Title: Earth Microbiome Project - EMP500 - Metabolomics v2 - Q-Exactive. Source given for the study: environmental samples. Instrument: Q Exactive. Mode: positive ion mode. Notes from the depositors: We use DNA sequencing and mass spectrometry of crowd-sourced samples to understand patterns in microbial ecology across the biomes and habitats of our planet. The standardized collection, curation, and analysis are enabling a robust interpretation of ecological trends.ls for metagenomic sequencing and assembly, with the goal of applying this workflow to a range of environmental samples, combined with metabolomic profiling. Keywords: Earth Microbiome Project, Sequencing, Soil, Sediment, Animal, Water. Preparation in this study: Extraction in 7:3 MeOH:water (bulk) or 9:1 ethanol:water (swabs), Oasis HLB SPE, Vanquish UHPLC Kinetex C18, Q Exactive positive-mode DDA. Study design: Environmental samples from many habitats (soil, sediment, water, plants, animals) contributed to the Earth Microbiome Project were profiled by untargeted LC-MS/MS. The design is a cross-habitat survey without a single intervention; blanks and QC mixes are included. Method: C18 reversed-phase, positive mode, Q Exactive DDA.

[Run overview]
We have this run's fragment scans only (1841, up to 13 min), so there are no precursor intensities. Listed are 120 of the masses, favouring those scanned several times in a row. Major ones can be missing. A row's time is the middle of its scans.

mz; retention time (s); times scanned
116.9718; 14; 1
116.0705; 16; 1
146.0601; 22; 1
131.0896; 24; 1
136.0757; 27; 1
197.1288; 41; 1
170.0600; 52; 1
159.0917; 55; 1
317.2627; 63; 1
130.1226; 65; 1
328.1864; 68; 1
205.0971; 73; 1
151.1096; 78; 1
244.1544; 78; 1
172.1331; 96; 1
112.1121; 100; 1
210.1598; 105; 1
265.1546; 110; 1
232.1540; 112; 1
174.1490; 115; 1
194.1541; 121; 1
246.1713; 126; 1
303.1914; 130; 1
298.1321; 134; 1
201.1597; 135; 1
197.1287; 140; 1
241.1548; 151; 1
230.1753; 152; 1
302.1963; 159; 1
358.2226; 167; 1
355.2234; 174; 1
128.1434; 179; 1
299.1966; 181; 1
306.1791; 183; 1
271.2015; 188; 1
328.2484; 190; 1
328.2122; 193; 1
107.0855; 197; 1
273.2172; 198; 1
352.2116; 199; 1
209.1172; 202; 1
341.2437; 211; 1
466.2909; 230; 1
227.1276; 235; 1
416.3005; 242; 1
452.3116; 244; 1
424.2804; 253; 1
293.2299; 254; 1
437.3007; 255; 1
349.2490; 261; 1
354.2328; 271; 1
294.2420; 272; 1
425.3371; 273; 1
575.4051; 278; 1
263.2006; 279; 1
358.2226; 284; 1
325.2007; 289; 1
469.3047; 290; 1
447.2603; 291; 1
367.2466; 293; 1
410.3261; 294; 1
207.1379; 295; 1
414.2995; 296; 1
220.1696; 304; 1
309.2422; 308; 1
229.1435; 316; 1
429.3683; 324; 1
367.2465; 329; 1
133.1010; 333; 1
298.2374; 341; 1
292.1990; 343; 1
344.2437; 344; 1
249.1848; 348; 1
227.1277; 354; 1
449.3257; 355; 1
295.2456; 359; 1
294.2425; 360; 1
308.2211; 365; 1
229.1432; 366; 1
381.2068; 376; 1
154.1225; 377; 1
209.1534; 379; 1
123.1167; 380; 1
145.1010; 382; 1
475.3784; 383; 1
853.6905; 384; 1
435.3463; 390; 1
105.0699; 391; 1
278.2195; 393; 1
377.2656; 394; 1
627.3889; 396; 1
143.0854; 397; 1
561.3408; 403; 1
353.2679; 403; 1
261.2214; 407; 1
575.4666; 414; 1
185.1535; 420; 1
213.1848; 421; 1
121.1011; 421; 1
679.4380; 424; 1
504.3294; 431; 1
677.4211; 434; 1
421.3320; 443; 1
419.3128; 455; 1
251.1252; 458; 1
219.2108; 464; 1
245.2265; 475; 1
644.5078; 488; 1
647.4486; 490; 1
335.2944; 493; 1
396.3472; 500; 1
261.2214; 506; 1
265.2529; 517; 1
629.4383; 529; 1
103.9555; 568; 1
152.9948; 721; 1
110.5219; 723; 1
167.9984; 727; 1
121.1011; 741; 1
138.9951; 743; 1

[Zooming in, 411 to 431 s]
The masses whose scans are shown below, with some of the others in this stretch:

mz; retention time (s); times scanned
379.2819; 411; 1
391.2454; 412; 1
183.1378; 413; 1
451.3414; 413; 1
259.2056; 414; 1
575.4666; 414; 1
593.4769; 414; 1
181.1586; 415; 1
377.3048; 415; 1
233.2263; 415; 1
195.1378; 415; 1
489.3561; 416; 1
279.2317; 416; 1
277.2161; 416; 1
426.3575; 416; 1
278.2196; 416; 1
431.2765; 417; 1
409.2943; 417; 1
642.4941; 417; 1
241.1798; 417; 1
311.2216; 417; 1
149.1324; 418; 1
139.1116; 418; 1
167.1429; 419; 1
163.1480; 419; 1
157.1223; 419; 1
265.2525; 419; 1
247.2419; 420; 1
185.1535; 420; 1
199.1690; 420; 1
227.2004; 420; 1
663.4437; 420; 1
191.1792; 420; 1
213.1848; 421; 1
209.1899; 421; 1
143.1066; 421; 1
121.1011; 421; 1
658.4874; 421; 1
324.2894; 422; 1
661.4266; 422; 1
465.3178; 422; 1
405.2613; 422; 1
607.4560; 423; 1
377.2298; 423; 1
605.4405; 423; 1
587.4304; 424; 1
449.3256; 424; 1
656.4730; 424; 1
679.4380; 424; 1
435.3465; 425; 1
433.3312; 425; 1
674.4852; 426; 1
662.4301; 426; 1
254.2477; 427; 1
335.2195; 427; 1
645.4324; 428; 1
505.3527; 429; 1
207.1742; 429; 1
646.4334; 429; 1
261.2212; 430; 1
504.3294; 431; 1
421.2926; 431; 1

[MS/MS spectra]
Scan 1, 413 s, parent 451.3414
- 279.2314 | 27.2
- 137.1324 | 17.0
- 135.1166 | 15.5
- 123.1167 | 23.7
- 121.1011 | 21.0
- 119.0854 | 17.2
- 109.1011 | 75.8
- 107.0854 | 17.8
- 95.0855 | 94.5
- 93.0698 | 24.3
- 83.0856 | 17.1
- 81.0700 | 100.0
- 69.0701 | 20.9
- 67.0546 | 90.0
Composition C27H47O5+; not identified further.
Annotated peaks:
279.2314 C18H31O2+ (loss of C9H16O3)
137.1324 C10H17+
135.1166 C10H15+
123.1167 C9H15+
119.0854 C9H11+
109.1011 C8H13+
107.0854 C8H11+
95.0855 C7H11+
93.0698 C7H9+
83.0856 C6H11+
81.0700 C6H9+
69.0701 C5H9+
67.0546 C5H7+

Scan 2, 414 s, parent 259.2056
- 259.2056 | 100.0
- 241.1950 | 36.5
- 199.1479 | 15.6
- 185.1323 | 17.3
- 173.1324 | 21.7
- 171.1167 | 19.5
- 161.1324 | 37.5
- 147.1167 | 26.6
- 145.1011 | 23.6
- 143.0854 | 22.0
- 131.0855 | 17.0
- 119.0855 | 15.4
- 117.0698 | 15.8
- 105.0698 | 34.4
Composition C18H27O+; not identified further. Likely class: Fatty Acyls.
Annotated peaks:
259.2056 C18H27O+ precursor
241.1950 C18H25+ (loss of H2O)
199.1479 C15H19+ (loss of C3H8O)
185.1323 C14H17+ (loss of C4H10O)
173.1324 C13H17+ (loss of C5H10O)
171.1167 C13H15+ (loss of C5H12O)
161.1324 C12H17+ (loss of C6H10O)
147.1167 C11H15+ (loss of C7H12O)
145.1011 C11H13+ (loss of C7H14O)
143.0854 C11H11+ (loss of C7H16O)
131.0855 C10H11+ (loss of C8H16O)
119.0855 C9H11+ (loss of C9H16O)
117.0698 C9H9+ (loss of C9H18O)
105.0698 C8H9+ (loss of C10H18O)

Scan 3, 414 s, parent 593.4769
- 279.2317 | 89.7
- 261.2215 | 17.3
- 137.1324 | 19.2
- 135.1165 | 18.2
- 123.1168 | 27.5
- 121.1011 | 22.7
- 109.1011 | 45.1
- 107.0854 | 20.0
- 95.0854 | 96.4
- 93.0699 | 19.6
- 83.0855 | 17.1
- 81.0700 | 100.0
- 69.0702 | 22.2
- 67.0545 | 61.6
Composition C36H65O6+; not identified further.
Annotated peaks:
279.2317 C18H31O2+
261.2215 C18H29O+
137.1324 C10H17+
135.1165 C10H15+
123.1168 C9H15+
109.1011 C8H13+
107.0854 C8H11+
95.0854 C7H11+
93.0699 C7H9+
83.0855 C6H11+
81.0700 C6H9+
69.0702 C5H9+
67.0545 C5H7+

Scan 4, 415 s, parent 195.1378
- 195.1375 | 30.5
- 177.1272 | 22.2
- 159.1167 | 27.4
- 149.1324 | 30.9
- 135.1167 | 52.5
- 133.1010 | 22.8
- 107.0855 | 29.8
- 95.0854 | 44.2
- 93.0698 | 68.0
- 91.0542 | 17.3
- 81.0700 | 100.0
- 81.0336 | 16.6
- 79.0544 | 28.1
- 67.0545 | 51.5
Composition C12H19O2+; not identified further.
Annotated peaks:
195.1375 C12H19O2+ precursor
177.1272 C12H17O+ (loss of H2O)
159.1167 C12H15+ (loss of 2 H2O)
149.1324 C11H17+ (loss of CH2O2)
135.1167 C10H15+ (loss of C2H4O2)
107.0855 C8H11+ (loss of C4H8O2)
95.0854 C7H11+ (loss of C5H8O2)
93.0698 C7H9+ (loss of C5H10O2)
91.0542 C7H7+ (loss of C5H12O2)
81.0700 C6H9+ (loss of C6H10O2)
81.0336 C5H5O+ (loss of C7H14O)
79.0544 C6H7+ (loss of C6H12O2)
67.0545 C5H7+ (loss of C7H12O2)

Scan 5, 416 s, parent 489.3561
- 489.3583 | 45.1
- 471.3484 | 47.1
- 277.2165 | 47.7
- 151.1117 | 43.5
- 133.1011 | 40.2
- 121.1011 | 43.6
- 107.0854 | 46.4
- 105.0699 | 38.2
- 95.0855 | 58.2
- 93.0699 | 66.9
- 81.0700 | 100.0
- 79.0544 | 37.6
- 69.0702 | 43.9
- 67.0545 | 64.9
Composition C30H49O5+; not identified further.
Annotated peaks:
489.3583 C30H49O5+ precursor
277.2165 C18H29O2+
151.1117 C10H15O+
107.0854 C8H11+
105.0699 C8H9+
95.0855 C7H11+
93.0699 C7H9+
81.0700 C6H9+
79.0544 C6H7+
69.0702 C5H9+
67.0545 C5H7+

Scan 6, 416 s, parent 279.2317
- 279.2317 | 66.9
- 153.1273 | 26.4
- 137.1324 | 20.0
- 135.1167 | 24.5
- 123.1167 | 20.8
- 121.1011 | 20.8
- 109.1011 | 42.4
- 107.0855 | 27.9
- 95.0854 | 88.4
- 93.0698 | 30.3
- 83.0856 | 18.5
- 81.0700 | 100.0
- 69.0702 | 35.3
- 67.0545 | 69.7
Composition C18H31O2+; not identified further. Likely class: Fatty Acyls.
Annotated peaks:
279.2317 C18H31O2+ precursor
153.1273 C10H17O+ (loss of C8H14O)
137.1324 C10H17+ (loss of C8H14O2)
135.1167 C10H15+ (loss of C8H16O2)
123.1167 C9H15+ (loss of C9H16O2)
109.1011 C8H13+ (loss of C10H18O2)
107.0855 C8H11+ (loss of C10H20O2)
95.0854 C7H11+ (loss of C11H20O2)
93.0698 C7H9+ (loss of C11H22O2)
83.0856 C6H11+ (loss of C12H20O2)
81.0700 C6H9+ (loss of C12H22O2)
69.0702 C5H9+
67.0545 C5H7+

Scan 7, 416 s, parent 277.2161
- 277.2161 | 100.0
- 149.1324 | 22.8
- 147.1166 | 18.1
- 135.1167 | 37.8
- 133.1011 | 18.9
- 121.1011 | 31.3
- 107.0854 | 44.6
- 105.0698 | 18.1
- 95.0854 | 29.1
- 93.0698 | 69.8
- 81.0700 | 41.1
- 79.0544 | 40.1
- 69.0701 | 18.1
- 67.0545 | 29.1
Composition C18H29O2+; not identified further. May be an in-source fragment.
Annotated peaks:
277.2161 C18H29O2+ precursor
149.1324 C11H17+ (loss of C7H12O2)
147.1166 C11H15+ (loss of C7H14O2)
135.1167 C10H15+ (loss of C8H14O2)
107.0854 C8H11+ (loss of C10H18O2)
105.0698 C8H9+ (loss of C10H20O2)
95.0854 C7H11+ (loss of C11H18O2)
93.0698 C7H9+ (loss of C11H20O2)
81.0700 C6H9+ (loss of C12H20O2)
79.0544 C6H7+ (loss of C12H22O2)
69.0701 C5H9+
67.0545 C5H7+

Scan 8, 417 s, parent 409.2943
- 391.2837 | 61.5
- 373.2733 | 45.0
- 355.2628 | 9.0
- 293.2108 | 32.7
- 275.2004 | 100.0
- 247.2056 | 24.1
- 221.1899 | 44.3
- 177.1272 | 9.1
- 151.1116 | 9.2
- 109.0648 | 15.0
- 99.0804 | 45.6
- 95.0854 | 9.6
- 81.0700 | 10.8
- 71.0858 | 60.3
Ion formula probably C24H41O5+.
Annotated peaks:
391.2837 C24H39O4+ (loss of H2O)
373.2733 C24H37O3+ (loss of 2 H2O)
355.2628 C24H35O2+ (loss of 3 H2O)
293.2108 C18H29O3+ (loss of C6H12O2)
275.2004 C18H27O2+ (loss of C6H14O3)
247.2056 C17H27O+ (loss of C7H14O4)
221.1899 C15H25O+ (loss of C9H16O4)
177.1272 C12H17O+
151.1116 C10H15O+
109.0648 C7H9O+
99.0804 C6H11O+
95.0854 C7H11+
81.0700 C6H9+
71.0858 C5H11+

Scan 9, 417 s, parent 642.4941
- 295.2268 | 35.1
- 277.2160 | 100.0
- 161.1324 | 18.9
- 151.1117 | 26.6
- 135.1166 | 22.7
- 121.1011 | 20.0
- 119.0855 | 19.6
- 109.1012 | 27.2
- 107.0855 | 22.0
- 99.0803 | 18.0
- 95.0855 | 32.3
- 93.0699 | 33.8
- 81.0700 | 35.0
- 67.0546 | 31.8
Likely formula C36H64O8 ([M+NH4]+, ion C36H68NO8+). This ion alone may not settle the call.
Annotated peaks:
295.2268 C18H31O3+
277.2160 C18H29O2+
161.1324 C12H17+
151.1117 C10H15O+
135.1166 C10H15+
119.0855 C9H11+
109.1012 C8H13+
107.0855 C8H11+
99.0803 C6H11O+
95.0855 C7H11+
93.0699 C7H9+
81.0700 C6H9+
67.0546 C5H7+

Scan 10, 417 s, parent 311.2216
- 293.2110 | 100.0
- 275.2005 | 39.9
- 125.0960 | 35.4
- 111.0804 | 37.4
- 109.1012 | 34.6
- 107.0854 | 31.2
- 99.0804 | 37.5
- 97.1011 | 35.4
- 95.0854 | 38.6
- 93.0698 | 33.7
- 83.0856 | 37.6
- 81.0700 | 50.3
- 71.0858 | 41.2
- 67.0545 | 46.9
Composition C18H31O4+; not identified further.
Annotated peaks:
293.2110 C18H29O3+ (loss of H2O)
275.2005 C18H27O2+ (loss of 2 H2O)
125.0960 C8H13O+ (loss of C10H18O3)
111.0804 C7H11O+
109.1012 C8H13+
107.0854 C8H11+
99.0804 C6H11O+
97.1011 C7H13+
95.0854 C7H11+
93.0698 C7H9+
83.0856 C6H11+
81.0700 C6H9+
71.0858 C5H11+
67.0545 C5H7+

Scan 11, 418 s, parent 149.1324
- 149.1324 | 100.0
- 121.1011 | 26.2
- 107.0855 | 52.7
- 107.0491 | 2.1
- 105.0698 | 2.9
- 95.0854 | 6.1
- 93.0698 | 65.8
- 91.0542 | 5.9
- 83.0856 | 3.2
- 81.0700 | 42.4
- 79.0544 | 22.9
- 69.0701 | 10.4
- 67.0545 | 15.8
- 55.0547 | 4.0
Composition C11H17+; not identified further. May be an in-source fragment.
Annotated peaks:
149.1324 C11H17+ precursor
107.0855 C8H11+ (loss of C3H6)
105.0698 C8H9+ (loss of C3H8)
95.0854 C7H11+ (loss of C4H6)
93.0698 C7H9+ (loss of C4H8)
91.0542 C7H7+ (loss of C4H10)
83.0856 C6H11+ (loss of C5H6)
81.0700 C6H9+ (loss of C5H8)
79.0544 C6H7+ (loss of C5H10)
69.0701 C5H9+ (loss of C6H8)
67.0545 C5H7+ (loss of C6H10)
55.0547 C4H7+ (loss of C7H10)

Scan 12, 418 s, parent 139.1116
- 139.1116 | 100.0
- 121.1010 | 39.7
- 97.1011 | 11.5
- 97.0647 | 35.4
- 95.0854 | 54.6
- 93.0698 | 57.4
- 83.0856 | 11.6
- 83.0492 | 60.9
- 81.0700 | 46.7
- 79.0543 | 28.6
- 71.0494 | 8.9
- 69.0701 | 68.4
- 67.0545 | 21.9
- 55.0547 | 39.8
Composition C9H15O+; not identified further.
Annotated peaks:
139.1116 C9H15O+ precursor
97.1011 C7H13+ (loss of C2H2O)
97.0647 C6H9O+ (loss of C3H6)
95.0854 C7H11+ (loss of C2H4O)
93.0698 C7H9+ (loss of C2H6O)
83.0856 C6H11+ (loss of C3H4O)
83.0492 C5H7O+ (loss of C4H8)
81.0700 C6H9+ (loss of C3H6O)
79.0543 C6H7+ (loss of C3H8O)
71.0494 C4H7O+ (loss of C5H8)
69.0701 C5H9+ (loss of C4H6O)
67.0545 C5H7+ (loss of C4H8O)
55.0547 C4H7+ (loss of C5H8O)

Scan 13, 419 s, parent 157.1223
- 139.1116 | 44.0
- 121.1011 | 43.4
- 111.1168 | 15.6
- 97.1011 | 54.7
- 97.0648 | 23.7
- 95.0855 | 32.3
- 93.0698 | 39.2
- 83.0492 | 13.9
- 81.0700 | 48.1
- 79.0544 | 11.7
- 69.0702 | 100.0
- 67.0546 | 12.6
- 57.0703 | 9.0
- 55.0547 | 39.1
Tentatively Delta-nonalactone, CCCCC1CCCC(=O)O1 or a related isomer (C9H16O2, [M+H]+). Likely class: Lactones.
Annotated peaks:
139.1116 C9H15O+ (loss of H2O)
111.1168 C8H15+ (loss of CH2O2)
97.1011 C7H13+ (loss of C2H4O2)
97.0648 C6H9O+ (loss of C3H8O)
95.0855 C7H11+ (loss of C2H6O2)
93.0698 C7H9+
83.0492 C5H7O+ (loss of C4H10O)
81.0700 C6H9+ (loss of C3H8O2)
79.0544 C6H7+
69.0702 C5H9+ (loss of C4H8O2)
67.0546 C5H7+ (loss of C4H10O2)
57.0703 C4H9+ (loss of C5H8O2)
55.0547 C4H7+ (loss of C5H10O2)
Chance of each structure for C9H16O2 [M+H]+:
Delta-nonalactone, CCCCC1CCCC(=O)O1: 0.14
-Nonanolactone, CCCCCC1CCC(=O)O1: 0.14
3-Methyl-4-octanolide, CCCCC1OC(=O)CC1C: 0.05
4-Hydroxynonenal, CCCCCC(O)C=CC=O: 0.03
not listed: 0.64

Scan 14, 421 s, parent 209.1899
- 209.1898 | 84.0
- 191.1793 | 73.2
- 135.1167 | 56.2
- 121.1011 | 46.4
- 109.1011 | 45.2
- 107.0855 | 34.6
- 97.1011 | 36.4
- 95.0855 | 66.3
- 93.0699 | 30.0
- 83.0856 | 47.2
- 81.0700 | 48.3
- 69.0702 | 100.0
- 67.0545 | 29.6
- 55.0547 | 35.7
Composition C14H25O+; not identified further. Likely class: Fatty Acyls.
Annotated peaks:
209.1898 C14H25O+ precursor
191.1793 C14H23+ (loss of H2O)
135.1167 C10H15+ (loss of C4H10O)
109.1011 C8H13+ (loss of C6H12O)
107.0855 C8H11+ (loss of C6H14O)
97.1011 C7H13+ (loss of C7H12O)
95.0855 C7H11+ (loss of C7H14O)
93.0699 C7H9+ (loss of C7H16O)
83.0856 C6H11+ (loss of C8H14O)
81.0700 C6H9+ (loss of C8H16O)
69.0702 C5H9+ (loss of C9H16O)
67.0545 C5H7+ (loss of C9H18O)
55.0547 C4H7+ (loss of C10H18O)

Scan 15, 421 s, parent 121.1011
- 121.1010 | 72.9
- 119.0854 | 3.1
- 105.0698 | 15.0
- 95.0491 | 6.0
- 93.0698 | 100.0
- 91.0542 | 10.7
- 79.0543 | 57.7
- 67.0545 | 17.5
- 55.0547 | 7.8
Comes out with scan 13, and together they fit one molecule, C9H16O2, as [M+H]+ there and [M+H-2H2O]+ here. That would make the ion C9H13+.
Annotated peaks:
105.0698 C8H9+ (loss of CH4)
93.0698 C7H9+ (loss of C2H4)
91.0542 C7H7+ (loss of C2H6)
79.0543 C6H7+ (loss of C3H6)
67.0545 C5H7+ (loss of C4H6)
55.0547 C4H7+ (loss of C5H6)

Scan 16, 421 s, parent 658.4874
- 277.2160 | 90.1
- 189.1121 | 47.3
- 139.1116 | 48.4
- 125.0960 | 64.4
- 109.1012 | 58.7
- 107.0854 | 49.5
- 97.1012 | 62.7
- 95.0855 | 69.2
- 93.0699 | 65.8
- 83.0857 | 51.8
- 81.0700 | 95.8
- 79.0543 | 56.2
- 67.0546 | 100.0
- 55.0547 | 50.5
Likely formula C36H64O9 ([M+NH4]+, ion C36H68NO9+). This ion alone may not settle the call.
Annotated peaks:
277.2160 C18H29O2+
189.1121 C9H17O4+
139.1116 C9H15O+
125.0960 C8H13O+
109.1012 C8H13+
107.0854 C8H11+
97.1012 C7H13+
95.0855 C7H11+
93.0699 C7H9+
83.0857 C6H11+
81.0700 C6H9+
79.0543 C6H7+
67.0546 C5H7+
55.0547 C4H7+

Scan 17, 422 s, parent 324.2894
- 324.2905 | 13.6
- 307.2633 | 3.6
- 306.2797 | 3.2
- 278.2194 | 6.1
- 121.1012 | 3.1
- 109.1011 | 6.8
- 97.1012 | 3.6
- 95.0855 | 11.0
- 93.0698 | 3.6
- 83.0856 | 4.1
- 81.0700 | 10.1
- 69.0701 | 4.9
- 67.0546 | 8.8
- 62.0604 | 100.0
Lipid NAE 18:2 (C20H37NO2, [M+H]+); chains and positions are not fixed.
Annotated peaks:
324.2905 C20H38NO2+ precursor
109.1011 C8H13+
95.0855 C7H11+
83.0856 C6H11+
81.0700 C6H9+
69.0701 C5H9+
67.0546 C5H7+
62.0604 C2H8NO+

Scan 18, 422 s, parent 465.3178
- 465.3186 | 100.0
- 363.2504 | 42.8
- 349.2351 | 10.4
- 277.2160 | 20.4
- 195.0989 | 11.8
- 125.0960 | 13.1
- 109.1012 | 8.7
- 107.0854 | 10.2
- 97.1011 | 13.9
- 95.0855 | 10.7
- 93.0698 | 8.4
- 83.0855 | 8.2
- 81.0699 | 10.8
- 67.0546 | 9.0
Fragments with one fitting formula: 125.0960 C8H13O+, 109.1012 C8H13+, 107.0854 C8H11+, 97.1011 C7H13+, 95.0855 C7H11+, 93.0698 C7H9+, 83.0855 C6H11+, 81.0699 C6H9+, 67.0546 C5H7+. No confident formula. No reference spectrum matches.

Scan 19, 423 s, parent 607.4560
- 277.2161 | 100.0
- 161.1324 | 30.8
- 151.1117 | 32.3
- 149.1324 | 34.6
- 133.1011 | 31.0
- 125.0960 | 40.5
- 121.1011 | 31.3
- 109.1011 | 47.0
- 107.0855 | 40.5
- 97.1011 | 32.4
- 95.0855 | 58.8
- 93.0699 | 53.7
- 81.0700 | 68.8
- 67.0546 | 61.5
Ion formula probably C36H63O7+. This ion alone may not settle the call.
Annotated peaks:
277.2161 C18H29O2+
161.1324 C12H17+
151.1117 C10H15O+
149.1324 C11H17+
125.0960 C8H13O+
109.1011 C8H13+
107.0855 C8H11+
97.1011 C7H13+
95.0855 C7H11+
93.0699 C7H9+
81.0700 C6H9+
67.0546 C5H7+

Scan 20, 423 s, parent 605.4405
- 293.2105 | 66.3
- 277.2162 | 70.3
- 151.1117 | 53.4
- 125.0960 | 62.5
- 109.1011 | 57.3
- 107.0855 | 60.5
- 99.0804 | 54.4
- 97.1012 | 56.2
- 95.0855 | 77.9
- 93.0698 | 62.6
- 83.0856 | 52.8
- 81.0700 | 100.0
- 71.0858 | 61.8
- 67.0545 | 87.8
Composition C36H61O7+; not identified further.
Annotated peaks:
293.2105 C18H29O3+
277.2162 C18H29O2+
151.1117 C10H15O+
125.0960 C8H13O+
109.1011 C8H13+
107.0855 C8H11+
99.0804 C6H11O+
97.1012 C7H13+
95.0855 C7H11+
93.0698 C7H9+
83.0856 C6H11+
81.0700 C6H9+
71.0858 C5H11+
67.0545 C5H7+

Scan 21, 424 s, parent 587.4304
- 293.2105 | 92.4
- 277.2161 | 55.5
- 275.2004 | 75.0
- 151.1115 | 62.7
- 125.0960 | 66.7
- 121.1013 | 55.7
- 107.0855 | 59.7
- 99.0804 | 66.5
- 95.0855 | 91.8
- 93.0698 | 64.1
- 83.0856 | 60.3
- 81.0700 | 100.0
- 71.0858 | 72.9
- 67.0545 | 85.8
Ion formula probably C36H59O6+.
Annotated peaks:
293.2105 C18H29O3+
277.2161 C18H29O2+
275.2004 C18H27O2+
151.1115 C10H15O+
125.0960 C8H13O+
107.0855 C8H11+
99.0804 C6H11O+
95.0855 C7H11+
93.0698 C7H9+
83.0856 C6H11+
81.0700 C6H9+
71.0858 C5H11+
67.0545 C5H7+

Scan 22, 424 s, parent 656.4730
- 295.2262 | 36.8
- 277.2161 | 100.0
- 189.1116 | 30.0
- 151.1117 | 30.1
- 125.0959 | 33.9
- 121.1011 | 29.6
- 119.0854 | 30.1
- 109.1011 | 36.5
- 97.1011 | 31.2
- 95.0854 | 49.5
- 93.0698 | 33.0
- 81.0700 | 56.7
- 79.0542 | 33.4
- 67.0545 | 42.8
Ion formula probably C36H66NO9+.
Annotated peaks:
295.2262 C18H31O3+
277.2161 C18H29O2+
189.1116 C9H17O4+
151.1117 C10H15O+
125.0959 C8H13O+
119.0854 C9H11+
109.1011 C8H13+
97.1011 C7H13+
95.0854 C7H11+
93.0698 C7H9+
81.0700 C6H9+
79.0542 C6H7+
67.0545 C5H7+

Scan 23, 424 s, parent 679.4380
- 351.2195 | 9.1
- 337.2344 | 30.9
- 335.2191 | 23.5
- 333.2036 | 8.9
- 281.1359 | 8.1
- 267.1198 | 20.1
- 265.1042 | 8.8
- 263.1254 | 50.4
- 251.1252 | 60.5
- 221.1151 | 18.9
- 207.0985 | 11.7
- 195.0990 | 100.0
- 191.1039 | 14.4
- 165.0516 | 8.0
Formula candidates: C36H64NaO10+, score 0.16. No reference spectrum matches.

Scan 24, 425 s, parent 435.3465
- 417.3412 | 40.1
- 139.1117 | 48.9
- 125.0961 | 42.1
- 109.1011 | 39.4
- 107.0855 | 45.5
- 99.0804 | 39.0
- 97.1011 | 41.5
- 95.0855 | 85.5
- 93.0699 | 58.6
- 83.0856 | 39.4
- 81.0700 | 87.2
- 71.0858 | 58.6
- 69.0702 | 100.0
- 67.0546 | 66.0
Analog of 10-Gingerol (CCCCCCCCCC(O)CC(=O)CCc1ccc(O)c(OC)c1); mass difference +84.0939, +C6H12. (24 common, 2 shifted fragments) So [M+H]+ of C27H46O4. The scaffold is a hypothesis.
Annotated peaks:
139.1117 C9H15O+
109.1011 C8H13+
107.0855 C8H11+
97.1011 C7H13+
95.0855 C7H11+
93.0699 C7H9+
83.0856 C6H11+
81.0700 C6H9+
71.0858 C5H11+
69.0702 C5H9+
67.0546 C5H7+

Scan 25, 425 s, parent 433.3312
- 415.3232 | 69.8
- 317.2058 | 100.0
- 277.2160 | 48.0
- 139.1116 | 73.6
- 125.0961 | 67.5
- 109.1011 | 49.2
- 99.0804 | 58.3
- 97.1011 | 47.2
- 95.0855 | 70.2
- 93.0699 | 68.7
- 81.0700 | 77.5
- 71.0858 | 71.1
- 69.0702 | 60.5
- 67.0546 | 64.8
Composition C27H45O4+; not identified further.
Annotated peaks:
277.2160 C18H29O2+ (loss of C9H16O2)
139.1116 C9H15O+
125.0961 C8H13O+
109.1011 C8H13+
99.0804 C6H11O+
97.1011 C7H13+
95.0855 C7H11+
93.0699 C7H9+
81.0700 C6H9+
71.0858 C5H11+
69.0702 C5H9+
67.0546 C5H7+

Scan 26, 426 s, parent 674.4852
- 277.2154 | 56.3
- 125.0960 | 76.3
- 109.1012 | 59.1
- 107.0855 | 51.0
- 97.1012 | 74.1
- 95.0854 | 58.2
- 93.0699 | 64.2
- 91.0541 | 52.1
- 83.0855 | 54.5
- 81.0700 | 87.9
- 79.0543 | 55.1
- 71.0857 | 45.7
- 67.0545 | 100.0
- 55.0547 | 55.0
Fragments with one fitting formula: 125.0960 C8H13O+, 109.1012 C8H13+, 107.0855 C8H11+, 97.1012 C7H13+, 95.0854 C7H11+, 93.0699 C7H9+, 91.0541 C7H7+, 83.0855 C6H11+, 81.0700 C6H9+, 79.0543 C6H7+, 71.0857 C5H11+, 67.0545 C5H7+, 55.0547 C4H7+. Formula candidates: C36H68NO10+, score 0.21. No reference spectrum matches.

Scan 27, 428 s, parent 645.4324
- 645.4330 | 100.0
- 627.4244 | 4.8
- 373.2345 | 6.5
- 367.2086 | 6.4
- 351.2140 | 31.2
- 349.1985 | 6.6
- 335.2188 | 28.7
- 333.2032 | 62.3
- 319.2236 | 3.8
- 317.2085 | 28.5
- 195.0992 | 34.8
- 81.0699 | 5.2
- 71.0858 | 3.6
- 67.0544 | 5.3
Likely formula C36H62O8 ([M+Na]+, ion C36H62NaO8+).
Annotated peaks:
645.4330 C36H62NaO8+ precursor
627.4244 C36H60NaO7+ (loss of H2O)
373.2345 C21H34NaO4+
367.2086 C18H32NaO6+
351.2140 C18H32NaO5+
349.1985 C18H30NaO5+
335.2188 C18H32NaO4+
333.2032 C18H30NaO4+
319.2236 C18H32NaO3+
317.2085 C18H30NaO3+
195.0992 C9H16NaO3+
81.0699 C6H9+
71.0858 C5H11+
67.0544 C5H7+
Chance of each structure for C36H62O8 [M+Na]+:
CCCCCC1OC1CC1OC1CCCCCCCC(=O)OOC(=O)CCCCCCCC1OC1CC1OC1CCCCC (in silico): 0.07
CCCCCC(=CCC=CCCCCCCCC(=O)OC(CCCCCCC=CCC=C(CCCCC)OO)C(=O)O)OO: 0.05
CCCCCC(C=CC=CCCCCCCCC(=O)OOC(=O)CCCCCCCC=CC=CC(CCCCC)OO)OO (in silico): 0.03
not listed: 0.85

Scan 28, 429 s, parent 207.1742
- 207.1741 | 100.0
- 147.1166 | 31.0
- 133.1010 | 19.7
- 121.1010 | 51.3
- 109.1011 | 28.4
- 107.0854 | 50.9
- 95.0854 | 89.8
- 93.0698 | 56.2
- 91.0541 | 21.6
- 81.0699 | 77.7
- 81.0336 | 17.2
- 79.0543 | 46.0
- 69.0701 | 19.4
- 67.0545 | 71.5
Composition C14H23O+; not identified further.
Annotated peaks:
207.1741 C14H23O+ precursor
147.1166 C11H15+ (loss of C3H8O)
109.1011 C8H13+ (loss of C6H10O)
107.0854 C8H11+ (loss of C6H12O)
95.0854 C7H11+ (loss of C7H12O)
93.0698 C7H9+ (loss of C7H14O)
91.0541 C7H7+ (loss of C7H16O)
81.0699 C6H9+ (loss of C8H14O)
81.0336 C5H5O+ (loss of C9H18)
79.0543 C6H7+ (loss of C8H16O)
69.0701 C5H9+ (loss of C9H14O)
67.0545 C5H7+ (loss of C9H16O)

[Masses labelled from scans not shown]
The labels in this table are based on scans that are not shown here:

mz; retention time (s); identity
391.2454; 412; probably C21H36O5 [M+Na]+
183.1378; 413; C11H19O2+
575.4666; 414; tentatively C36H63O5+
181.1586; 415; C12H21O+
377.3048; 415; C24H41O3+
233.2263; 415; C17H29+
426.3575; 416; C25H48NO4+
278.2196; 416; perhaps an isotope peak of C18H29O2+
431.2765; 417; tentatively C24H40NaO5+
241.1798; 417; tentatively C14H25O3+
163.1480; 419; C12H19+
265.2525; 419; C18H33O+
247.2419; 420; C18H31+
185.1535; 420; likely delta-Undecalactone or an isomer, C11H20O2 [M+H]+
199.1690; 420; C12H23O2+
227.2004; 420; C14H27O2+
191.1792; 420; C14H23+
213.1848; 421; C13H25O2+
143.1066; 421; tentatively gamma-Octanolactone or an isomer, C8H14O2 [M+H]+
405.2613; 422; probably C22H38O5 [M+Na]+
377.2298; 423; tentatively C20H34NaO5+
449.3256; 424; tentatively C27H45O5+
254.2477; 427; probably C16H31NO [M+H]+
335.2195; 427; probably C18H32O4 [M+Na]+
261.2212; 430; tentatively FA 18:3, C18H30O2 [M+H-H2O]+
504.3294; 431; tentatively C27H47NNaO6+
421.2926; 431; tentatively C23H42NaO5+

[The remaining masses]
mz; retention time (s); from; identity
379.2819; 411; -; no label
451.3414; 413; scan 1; C27H47O5+
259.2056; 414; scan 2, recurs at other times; C18H27O+ (perhaps background, or a peak's tail)
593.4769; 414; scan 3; C36H65O6+
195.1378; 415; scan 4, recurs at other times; C12H19O2+ (perhaps background, or a peak's tail)
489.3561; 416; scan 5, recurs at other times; C30H49O5+ (perhaps background, or a peak's tail)
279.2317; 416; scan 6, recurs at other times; C18H31O2+ (perhaps background, or a peak's tail)
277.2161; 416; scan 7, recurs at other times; C18H29O2+ (perhaps background, or a peak's tail)
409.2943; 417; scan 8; tentatively C24H41O5+
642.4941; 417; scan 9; probably C36H64O8 [M+NH4]+
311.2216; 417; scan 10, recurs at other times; C18H31O4+ (perhaps background, or a peak's tail)
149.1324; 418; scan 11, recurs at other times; C11H17+ (perhaps background, or a peak's tail)
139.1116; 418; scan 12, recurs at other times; C9H15O+ (perhaps background, or a peak's tail)
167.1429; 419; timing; probably [M+H-H2O]+ of the molecule that gives 185.1535 (likely delta-Undecalactone or an isomer)
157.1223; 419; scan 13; tentatively Delta-nonalactone or an isomer, C9H16O2 [M+H]+
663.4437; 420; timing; probably [M+Na]+ of the molecule that gives 658.4874 (C36H64O9)
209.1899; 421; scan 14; C14H25O+
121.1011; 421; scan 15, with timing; probably [M+H-2H2O]+ of the molecule that gives 157.1223 (tentatively Delta-nonalactone or an isomer)
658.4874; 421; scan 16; probably C36H64O9 [M+NH4]+
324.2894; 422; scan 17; NAE 18:2, C20H37NO2 [M+H]+
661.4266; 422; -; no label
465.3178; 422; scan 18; no label
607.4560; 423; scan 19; tentatively C36H63O7+
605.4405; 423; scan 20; C36H61O7+
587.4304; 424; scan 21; tentatively C36H59O6+
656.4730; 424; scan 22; tentatively C36H66NO9+
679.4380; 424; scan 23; no label
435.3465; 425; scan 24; probably C27H46O4 [M+H]+
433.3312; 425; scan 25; C27H45O4+
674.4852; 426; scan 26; no label
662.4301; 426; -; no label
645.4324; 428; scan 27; probably C36H62O8 [M+Na]+
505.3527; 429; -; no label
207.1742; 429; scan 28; C14H23O+
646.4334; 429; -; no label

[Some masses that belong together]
- At 419 s, 2 masses probably come from one molecule, tentatively Delta-nonalactone or an isomer (C9H16O2): 157.1223 [M+H]+ and 121.1011 [M+H-2H2O]+.
- At 420 s, 2 masses probably come from one molecule, likely delta-Undecalactone or an isomer (C11H20O2): 185.1535 [M+H]+ and 167.1429 [M+H-H2O]+.
- At 421 s, 2 masses probably come from one molecule, C36H64O9: 658.4874 [M+NH4]+ and 663.4437 [M+Na]+.